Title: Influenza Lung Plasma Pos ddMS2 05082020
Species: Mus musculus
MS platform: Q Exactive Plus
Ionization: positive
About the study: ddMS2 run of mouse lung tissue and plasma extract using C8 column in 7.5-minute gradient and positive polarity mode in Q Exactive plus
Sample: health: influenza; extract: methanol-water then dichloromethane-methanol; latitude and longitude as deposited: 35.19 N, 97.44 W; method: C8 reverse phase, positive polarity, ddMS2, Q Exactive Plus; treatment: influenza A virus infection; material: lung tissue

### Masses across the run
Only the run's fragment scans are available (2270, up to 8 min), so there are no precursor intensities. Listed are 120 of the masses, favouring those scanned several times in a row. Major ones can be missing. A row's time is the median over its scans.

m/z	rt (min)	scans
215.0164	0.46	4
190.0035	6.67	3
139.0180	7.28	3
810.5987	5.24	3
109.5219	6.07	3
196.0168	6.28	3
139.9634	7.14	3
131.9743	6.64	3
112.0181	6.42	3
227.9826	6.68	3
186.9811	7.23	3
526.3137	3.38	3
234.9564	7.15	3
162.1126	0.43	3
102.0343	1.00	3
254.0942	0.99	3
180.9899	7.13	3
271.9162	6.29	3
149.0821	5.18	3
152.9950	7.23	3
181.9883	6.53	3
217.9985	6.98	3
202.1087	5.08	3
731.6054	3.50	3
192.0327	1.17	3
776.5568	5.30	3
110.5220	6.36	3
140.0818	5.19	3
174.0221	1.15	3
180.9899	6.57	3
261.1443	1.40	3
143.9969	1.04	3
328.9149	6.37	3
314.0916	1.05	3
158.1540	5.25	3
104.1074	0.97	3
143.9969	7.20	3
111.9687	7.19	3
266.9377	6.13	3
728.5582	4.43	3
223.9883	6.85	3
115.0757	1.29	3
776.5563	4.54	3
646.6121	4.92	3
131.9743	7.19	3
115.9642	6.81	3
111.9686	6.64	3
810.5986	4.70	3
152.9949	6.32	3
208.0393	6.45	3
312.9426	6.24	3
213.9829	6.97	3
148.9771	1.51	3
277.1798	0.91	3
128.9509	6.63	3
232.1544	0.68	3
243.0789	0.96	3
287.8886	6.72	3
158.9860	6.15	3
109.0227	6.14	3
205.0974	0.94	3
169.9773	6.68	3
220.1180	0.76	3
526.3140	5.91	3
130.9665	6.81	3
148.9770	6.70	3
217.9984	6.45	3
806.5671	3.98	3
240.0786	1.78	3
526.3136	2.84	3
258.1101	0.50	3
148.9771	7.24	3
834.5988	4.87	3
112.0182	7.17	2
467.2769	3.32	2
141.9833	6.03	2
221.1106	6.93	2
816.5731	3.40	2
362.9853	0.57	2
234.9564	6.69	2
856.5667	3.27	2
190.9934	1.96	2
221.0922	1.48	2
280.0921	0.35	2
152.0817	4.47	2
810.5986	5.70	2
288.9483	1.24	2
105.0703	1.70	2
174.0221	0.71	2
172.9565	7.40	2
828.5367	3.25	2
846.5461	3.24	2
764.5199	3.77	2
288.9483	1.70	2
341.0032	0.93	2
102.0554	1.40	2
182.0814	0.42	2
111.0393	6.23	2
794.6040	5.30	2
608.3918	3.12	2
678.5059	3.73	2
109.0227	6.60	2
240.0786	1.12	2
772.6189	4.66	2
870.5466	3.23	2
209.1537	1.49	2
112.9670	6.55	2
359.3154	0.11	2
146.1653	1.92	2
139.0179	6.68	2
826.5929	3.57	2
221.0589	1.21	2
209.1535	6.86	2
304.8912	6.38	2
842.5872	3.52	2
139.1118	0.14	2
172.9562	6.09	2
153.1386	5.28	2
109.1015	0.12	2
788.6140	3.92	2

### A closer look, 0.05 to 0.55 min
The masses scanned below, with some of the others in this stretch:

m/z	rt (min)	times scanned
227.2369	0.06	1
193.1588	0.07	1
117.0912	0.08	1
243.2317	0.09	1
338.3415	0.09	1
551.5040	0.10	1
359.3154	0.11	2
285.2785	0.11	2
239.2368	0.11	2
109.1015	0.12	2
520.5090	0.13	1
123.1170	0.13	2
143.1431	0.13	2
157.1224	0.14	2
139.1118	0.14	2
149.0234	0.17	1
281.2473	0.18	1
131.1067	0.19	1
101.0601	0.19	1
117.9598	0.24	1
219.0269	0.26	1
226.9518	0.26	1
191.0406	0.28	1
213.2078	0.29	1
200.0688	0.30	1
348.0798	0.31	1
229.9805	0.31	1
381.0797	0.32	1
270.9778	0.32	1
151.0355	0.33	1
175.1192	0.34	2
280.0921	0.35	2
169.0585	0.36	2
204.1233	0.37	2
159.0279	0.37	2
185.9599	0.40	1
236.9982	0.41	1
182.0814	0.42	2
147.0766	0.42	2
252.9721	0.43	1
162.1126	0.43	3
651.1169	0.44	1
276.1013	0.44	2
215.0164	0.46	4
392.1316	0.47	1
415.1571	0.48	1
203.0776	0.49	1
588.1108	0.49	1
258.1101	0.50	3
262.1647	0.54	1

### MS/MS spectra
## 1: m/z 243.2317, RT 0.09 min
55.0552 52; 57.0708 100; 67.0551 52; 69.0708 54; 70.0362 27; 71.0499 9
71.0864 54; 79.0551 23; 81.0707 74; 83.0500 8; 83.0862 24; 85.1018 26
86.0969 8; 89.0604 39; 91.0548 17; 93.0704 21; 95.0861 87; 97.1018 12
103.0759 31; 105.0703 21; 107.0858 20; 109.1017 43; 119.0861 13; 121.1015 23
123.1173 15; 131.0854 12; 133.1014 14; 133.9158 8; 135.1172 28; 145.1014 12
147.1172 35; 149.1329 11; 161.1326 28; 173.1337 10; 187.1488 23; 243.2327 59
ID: [M+H]+ of C15H30O2; a weak lead is Pentadecanoic acid, CCCCCCCCCCCCCCC(=O)O or something close to it. Confidence 0.63. Class: Fatty Acyls.
Structure candidates for C15H30O2 [M+H]+, most likely first: 17% Pentadecanoic acid, CCCCCCCCCCCCCCC(=O)O; 83% none of these
Annotated peaks: 55.0552 C4H7+ loss of C11H24O2; 57.0708 C4H9+ loss of C11H22O2; 67.0551 C5H7+; 69.0708 C5H9+ loss of C10H22O2; 71.0499 C4H7O+ loss of C11H24O; 71.0864 C5H11+ loss of C10H20O2; 79.0551 C6H7+; 81.0707 C6H9+; 83.0500 C5H7O+; 83.0862 C6H11+ loss of C9H20O2; 85.1018 C6H13+ loss of C9H18O2; 93.0704 C7H9+; 95.0861 C7H11+; 97.1018 C7H13+ loss of C8H18O2; 103.0759 C5H11O2+ loss of C10H20; 107.0858 C8H11+; 109.1017 C8H13+; 121.1015 C9H13+; 123.1173 C9H15+; 243.2327 C15H31O2+ precursor

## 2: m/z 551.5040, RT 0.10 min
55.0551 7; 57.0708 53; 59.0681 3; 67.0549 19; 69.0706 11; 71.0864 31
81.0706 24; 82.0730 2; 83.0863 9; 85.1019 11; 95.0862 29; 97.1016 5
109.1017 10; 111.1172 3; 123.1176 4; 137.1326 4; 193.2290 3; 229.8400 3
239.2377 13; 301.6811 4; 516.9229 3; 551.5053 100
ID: Tentative composition C35H67O4+.
Annotated peaks: 55.0551 C4H7+; 57.0708 C4H9+; 67.0549 C5H7+; 69.0706 C5H9+; 71.0864 C5H11+; 81.0706 C6H9+; 83.0863 C6H11+; 85.1019 C6H13+; 95.0862 C7H11+; 97.1016 C7H13+; 109.1017 C8H13+; 111.1172 C8H15+; 123.1176 C9H15+; 137.1326 C10H17+; 239.2377 C16H31O+; 551.5053 C35H67O4+ precursor

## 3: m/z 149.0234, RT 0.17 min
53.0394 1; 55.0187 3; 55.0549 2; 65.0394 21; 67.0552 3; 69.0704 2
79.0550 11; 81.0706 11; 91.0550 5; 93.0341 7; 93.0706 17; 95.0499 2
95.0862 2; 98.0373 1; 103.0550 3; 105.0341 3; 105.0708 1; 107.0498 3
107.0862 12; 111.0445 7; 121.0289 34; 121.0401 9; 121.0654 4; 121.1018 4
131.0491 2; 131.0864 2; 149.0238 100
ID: The ion is C8H5O3+.

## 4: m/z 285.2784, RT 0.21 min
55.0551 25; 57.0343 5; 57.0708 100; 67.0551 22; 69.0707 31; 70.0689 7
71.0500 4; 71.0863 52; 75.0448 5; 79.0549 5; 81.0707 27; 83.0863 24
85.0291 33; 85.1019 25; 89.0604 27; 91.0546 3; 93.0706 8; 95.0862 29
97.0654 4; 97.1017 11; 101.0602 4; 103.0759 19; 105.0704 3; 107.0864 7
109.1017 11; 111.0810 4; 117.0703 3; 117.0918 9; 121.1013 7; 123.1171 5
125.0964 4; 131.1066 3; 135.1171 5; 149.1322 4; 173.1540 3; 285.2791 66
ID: [M+H]+ of C18H36O2; a weak lead is stearic acid, CCCCCCCCCCCCCCCCCC(=O)O or something close to it. Confidence 0.51. Class: Fatty Acyls.
Annotated peaks: 55.0551 C4H7+; 57.0343 C3H5O+; 57.0708 C4H9+; 67.0551 C5H7+; 69.0707 C5H9+; 71.0500 C4H7O+; 71.0863 C5H11+; 75.0448 C3H7O2+; 79.0549 C6H7+; 81.0707 C6H9+; 83.0863 C6H11+; 85.1019 C6H13+; 93.0706 C7H9+; 95.0862 C7H11+; 97.0654 C6H9O+; 97.1017 C7H13+ loss of C11H24O2; 103.0759 C5H11O2+ loss of C13H26; 107.0864 C8H11+; 109.1017 C8H13+; 111.0810 C7H11O+; 117.0918 C6H13O2+ loss of C12H24; 121.1013 C9H13+; 123.1171 C9H15+; 125.0964 C8H13O+; 135.1171 C10H15+; 285.2791 C18H37O2+ precursor

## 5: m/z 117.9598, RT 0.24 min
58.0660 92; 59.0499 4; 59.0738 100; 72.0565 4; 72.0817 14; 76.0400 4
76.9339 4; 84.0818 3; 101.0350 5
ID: Not annotated.

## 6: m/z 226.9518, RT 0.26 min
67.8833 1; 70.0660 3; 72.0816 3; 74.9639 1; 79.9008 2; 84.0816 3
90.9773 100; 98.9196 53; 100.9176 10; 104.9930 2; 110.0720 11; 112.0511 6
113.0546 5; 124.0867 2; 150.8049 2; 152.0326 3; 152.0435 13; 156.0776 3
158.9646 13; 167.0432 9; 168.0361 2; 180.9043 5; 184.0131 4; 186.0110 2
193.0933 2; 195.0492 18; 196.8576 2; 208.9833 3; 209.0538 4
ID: Reads as salt cluster ion. This scan alone may not settle the call. Confidence 0.78.

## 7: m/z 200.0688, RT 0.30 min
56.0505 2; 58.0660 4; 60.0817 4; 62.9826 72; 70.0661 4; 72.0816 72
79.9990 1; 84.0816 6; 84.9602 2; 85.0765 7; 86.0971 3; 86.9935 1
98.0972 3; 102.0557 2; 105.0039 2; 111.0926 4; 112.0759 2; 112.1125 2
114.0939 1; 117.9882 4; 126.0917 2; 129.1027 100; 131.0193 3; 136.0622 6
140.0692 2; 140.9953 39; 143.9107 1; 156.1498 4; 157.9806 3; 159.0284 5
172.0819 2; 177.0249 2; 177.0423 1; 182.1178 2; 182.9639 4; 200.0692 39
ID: Precursor loses C3H9N to 140.9953. Fragments with one fitting formula: 85.0765 C4H9N2+, 72.0816 C4H10N+.

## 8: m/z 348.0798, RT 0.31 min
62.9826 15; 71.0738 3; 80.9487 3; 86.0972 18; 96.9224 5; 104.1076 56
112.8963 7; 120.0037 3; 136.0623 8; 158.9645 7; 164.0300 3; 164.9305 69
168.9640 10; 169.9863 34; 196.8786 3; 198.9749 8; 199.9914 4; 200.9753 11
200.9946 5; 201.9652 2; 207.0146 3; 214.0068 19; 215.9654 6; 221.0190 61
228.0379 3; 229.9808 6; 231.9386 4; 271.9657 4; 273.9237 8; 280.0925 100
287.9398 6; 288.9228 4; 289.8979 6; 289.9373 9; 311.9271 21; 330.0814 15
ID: Fragments with one fitting formula: 104.1076 C5H14NO+, 86.0972 C5H12N+.

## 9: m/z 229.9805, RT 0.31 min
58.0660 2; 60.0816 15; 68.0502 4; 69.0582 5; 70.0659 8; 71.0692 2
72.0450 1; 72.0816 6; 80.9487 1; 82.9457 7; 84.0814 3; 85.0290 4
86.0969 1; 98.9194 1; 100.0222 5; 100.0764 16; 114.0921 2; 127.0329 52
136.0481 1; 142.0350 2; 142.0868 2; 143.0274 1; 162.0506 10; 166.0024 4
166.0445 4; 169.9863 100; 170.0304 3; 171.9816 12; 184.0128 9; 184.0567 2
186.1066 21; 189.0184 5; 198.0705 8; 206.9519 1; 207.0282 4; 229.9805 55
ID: No annotation.

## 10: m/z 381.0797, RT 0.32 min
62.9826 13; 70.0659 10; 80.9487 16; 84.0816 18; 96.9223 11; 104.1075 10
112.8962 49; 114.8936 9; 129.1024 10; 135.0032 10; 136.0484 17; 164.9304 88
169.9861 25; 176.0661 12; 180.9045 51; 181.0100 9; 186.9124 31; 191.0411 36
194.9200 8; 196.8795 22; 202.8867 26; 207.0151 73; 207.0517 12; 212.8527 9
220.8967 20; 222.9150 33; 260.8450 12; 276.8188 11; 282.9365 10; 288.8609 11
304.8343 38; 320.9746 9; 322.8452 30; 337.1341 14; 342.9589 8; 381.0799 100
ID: Reads as inorganic or metal-containing ion. Confidence 0.80.

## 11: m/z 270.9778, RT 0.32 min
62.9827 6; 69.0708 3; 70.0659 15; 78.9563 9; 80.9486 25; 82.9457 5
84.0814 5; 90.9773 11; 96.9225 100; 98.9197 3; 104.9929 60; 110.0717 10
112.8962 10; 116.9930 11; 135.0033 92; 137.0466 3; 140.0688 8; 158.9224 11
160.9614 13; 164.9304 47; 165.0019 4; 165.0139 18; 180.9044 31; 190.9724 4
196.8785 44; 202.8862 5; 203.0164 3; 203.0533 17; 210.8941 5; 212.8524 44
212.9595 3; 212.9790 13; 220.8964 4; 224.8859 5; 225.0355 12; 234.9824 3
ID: Fragments with one fitting formula: 70.0659 C4H8N+.

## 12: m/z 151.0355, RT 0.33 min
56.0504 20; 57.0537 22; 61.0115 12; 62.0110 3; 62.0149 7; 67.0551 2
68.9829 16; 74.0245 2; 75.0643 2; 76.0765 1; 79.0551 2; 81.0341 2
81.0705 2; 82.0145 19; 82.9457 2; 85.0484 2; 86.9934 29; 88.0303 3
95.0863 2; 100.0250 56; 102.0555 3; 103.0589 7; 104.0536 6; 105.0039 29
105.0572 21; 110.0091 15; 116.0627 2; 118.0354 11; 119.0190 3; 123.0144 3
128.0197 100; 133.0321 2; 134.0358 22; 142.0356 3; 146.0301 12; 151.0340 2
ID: Probably not a sample metabolite as such: magnesium adduct ion, MgC5H7N2O2+. Confidence 0.59.

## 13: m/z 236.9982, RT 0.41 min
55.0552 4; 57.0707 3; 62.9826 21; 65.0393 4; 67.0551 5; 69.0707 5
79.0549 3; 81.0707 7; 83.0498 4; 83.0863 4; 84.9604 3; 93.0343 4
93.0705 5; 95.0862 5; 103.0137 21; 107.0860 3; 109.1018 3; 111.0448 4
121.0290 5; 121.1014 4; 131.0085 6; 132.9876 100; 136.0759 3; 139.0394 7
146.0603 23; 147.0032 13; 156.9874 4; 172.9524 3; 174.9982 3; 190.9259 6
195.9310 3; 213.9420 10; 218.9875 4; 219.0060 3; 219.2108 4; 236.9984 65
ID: Unknown.

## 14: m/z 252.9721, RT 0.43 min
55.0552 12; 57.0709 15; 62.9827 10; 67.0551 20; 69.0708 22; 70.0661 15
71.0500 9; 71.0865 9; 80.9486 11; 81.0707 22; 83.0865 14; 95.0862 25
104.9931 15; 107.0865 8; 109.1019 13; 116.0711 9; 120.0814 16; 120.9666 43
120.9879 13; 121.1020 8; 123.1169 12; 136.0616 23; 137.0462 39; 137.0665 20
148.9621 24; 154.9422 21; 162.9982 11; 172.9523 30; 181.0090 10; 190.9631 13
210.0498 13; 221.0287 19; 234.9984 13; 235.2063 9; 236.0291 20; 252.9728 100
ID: No confident match or formula.

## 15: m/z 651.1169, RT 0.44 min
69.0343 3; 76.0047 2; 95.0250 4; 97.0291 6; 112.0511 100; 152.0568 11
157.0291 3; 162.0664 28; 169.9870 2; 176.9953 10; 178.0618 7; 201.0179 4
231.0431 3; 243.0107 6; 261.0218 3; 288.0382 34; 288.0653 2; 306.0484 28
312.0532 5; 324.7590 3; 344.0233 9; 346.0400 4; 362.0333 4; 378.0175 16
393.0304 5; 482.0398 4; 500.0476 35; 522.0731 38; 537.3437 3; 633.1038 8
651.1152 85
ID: Fragments with one fitting formula: 112.0511 C4H6N3O+, 97.0291 C5H5O2+.

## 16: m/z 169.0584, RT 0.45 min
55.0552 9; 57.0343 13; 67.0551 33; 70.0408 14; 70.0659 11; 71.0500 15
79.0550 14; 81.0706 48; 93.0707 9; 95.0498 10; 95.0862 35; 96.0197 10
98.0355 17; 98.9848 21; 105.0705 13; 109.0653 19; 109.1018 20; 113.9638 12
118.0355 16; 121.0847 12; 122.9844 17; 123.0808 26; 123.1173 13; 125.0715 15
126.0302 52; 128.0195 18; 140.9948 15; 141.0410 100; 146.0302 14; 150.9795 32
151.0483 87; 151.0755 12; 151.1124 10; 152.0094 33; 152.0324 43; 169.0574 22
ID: Ion C5H10N2NaO3+, likely [M+Na]+ of C5H10N2O3; structure open.

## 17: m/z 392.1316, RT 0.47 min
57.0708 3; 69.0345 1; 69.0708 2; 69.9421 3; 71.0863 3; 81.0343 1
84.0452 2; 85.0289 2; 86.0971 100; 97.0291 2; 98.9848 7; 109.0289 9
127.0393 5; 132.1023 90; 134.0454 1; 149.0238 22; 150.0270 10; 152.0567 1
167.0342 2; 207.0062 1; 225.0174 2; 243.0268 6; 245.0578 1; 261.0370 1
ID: Fragments with one fitting formula: 109.0289 C6H5O2+, 86.0971 C5H12N+. Formula candidates: C17H23NNaO8+ 0.16.

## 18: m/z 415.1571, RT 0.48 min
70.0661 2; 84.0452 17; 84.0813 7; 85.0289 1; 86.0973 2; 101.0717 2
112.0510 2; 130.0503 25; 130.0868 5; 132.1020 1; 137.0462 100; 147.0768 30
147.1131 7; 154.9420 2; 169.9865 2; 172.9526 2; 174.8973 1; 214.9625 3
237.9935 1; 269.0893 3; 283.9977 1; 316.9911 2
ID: Fragments with one fitting formula: 147.1131 C6H15N2O2+, 147.0768 C5H11N2O3+, 130.0503 C5H8NO3+, 84.0813 C5H10N+, 84.0452 C4H6NO+. Formula candidates: C15H23N6O8+ 0.34.

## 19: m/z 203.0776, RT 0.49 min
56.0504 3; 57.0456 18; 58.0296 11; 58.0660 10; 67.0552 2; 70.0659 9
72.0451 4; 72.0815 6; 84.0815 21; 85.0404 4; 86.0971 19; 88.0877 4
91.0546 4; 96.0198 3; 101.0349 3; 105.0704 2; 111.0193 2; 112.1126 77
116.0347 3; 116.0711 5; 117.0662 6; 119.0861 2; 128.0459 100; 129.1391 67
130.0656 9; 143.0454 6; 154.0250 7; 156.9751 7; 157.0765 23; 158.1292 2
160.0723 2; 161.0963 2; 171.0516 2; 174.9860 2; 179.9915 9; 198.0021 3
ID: Precursor loses C2H5NO2 to 128.0459. Fragments with one fitting formula: 143.0454 C5H7N2O3+, 130.0656 C9H8N+, 117.0662 C4H9N2O2+, 58.0296 C2H4NO+, 57.0456 C2H5N2+.

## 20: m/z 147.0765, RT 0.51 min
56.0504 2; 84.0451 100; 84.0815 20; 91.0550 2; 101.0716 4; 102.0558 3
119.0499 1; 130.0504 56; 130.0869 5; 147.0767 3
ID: Comes out with scan 16, and the two masses fit one molecule, C5H10N2O3, as [M+Na]+ there and [M+H]+ here. Neutral formula C5H10N2O3 ([M+H]+); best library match Glutamine, SMILES N=C(O)CCC(N)C(=O)O.
Annotated peaks: 56.0504 C3H6N+ loss of C2H5NO3; 84.0451 C4H6NO+ loss of CH5NO2; 101.0716 C4H9N2O+ loss of CH2O2; 102.0558 C4H8NO2+ loss of CH3NO; 130.0504 C5H8NO3+ loss of NH3; 147.0767 C5H11N2O3+ precursor

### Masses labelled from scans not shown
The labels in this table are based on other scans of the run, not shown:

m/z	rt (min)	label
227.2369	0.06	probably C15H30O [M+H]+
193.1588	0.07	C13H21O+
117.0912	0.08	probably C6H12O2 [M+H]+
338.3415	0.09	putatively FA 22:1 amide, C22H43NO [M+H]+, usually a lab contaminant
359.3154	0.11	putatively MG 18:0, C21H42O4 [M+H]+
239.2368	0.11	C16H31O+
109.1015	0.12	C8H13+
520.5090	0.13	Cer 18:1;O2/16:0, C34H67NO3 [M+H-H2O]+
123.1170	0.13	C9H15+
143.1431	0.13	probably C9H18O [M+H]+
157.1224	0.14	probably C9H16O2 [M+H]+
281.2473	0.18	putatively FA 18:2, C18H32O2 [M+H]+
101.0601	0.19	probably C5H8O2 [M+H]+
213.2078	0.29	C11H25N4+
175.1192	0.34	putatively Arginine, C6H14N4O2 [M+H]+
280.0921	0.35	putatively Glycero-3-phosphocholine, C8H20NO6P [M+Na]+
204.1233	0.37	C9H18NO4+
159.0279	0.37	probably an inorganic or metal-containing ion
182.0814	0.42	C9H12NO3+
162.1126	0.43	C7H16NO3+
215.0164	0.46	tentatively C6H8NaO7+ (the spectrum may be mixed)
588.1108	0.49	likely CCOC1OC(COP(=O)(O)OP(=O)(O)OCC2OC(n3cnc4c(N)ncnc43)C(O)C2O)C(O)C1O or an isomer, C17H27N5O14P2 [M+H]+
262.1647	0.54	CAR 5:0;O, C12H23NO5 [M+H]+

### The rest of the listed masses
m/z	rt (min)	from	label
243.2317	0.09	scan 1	tentatively Pentadecanoic acid or an isomer, C15H30O2 [M+H]+
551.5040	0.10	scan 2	tentatively C35H67O4+
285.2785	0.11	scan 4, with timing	tentatively stearic acid or an isomer, C18H36O2 [M+H]+, though it may just be [2M+H]+ of the molecule that gives 143.1431 (C9H18O)
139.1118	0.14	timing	probably [M+H-H2O]+ of the molecule that gives 157.1224 (C9H16O2)
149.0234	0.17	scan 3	probably C8H5O3+
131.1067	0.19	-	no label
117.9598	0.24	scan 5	no label
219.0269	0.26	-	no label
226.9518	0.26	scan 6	probably a salt cluster ion
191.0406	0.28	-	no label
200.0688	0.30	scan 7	no label
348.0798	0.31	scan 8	no label
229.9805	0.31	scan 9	no label
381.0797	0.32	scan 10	probably an inorganic or metal-containing ion
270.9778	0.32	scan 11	no label
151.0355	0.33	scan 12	probably a magnesium adduct ion
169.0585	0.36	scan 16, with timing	probably [M+Na]+ of the molecule that gives 147.0766 (putatively Glutamine)
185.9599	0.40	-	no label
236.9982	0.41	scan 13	no label
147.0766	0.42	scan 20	putatively Glutamine, C5H10N2O3 [M+H]+
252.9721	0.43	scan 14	no label
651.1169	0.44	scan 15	no label
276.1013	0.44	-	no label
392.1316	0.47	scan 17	no label
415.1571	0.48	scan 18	no label
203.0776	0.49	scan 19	no label
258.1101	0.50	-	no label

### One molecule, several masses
- At 0.14 min, 2 masses probably come from one molecule, C9H16O2: 157.1224 [M+H]+ and 139.1118 [M+H-H2O]+.
- At 0.42 min, 2 masses probably come from one molecule, putatively Glutamine (C5H10N2O3): 147.0766 [M+H]+ and 169.0585 [M+Na]+.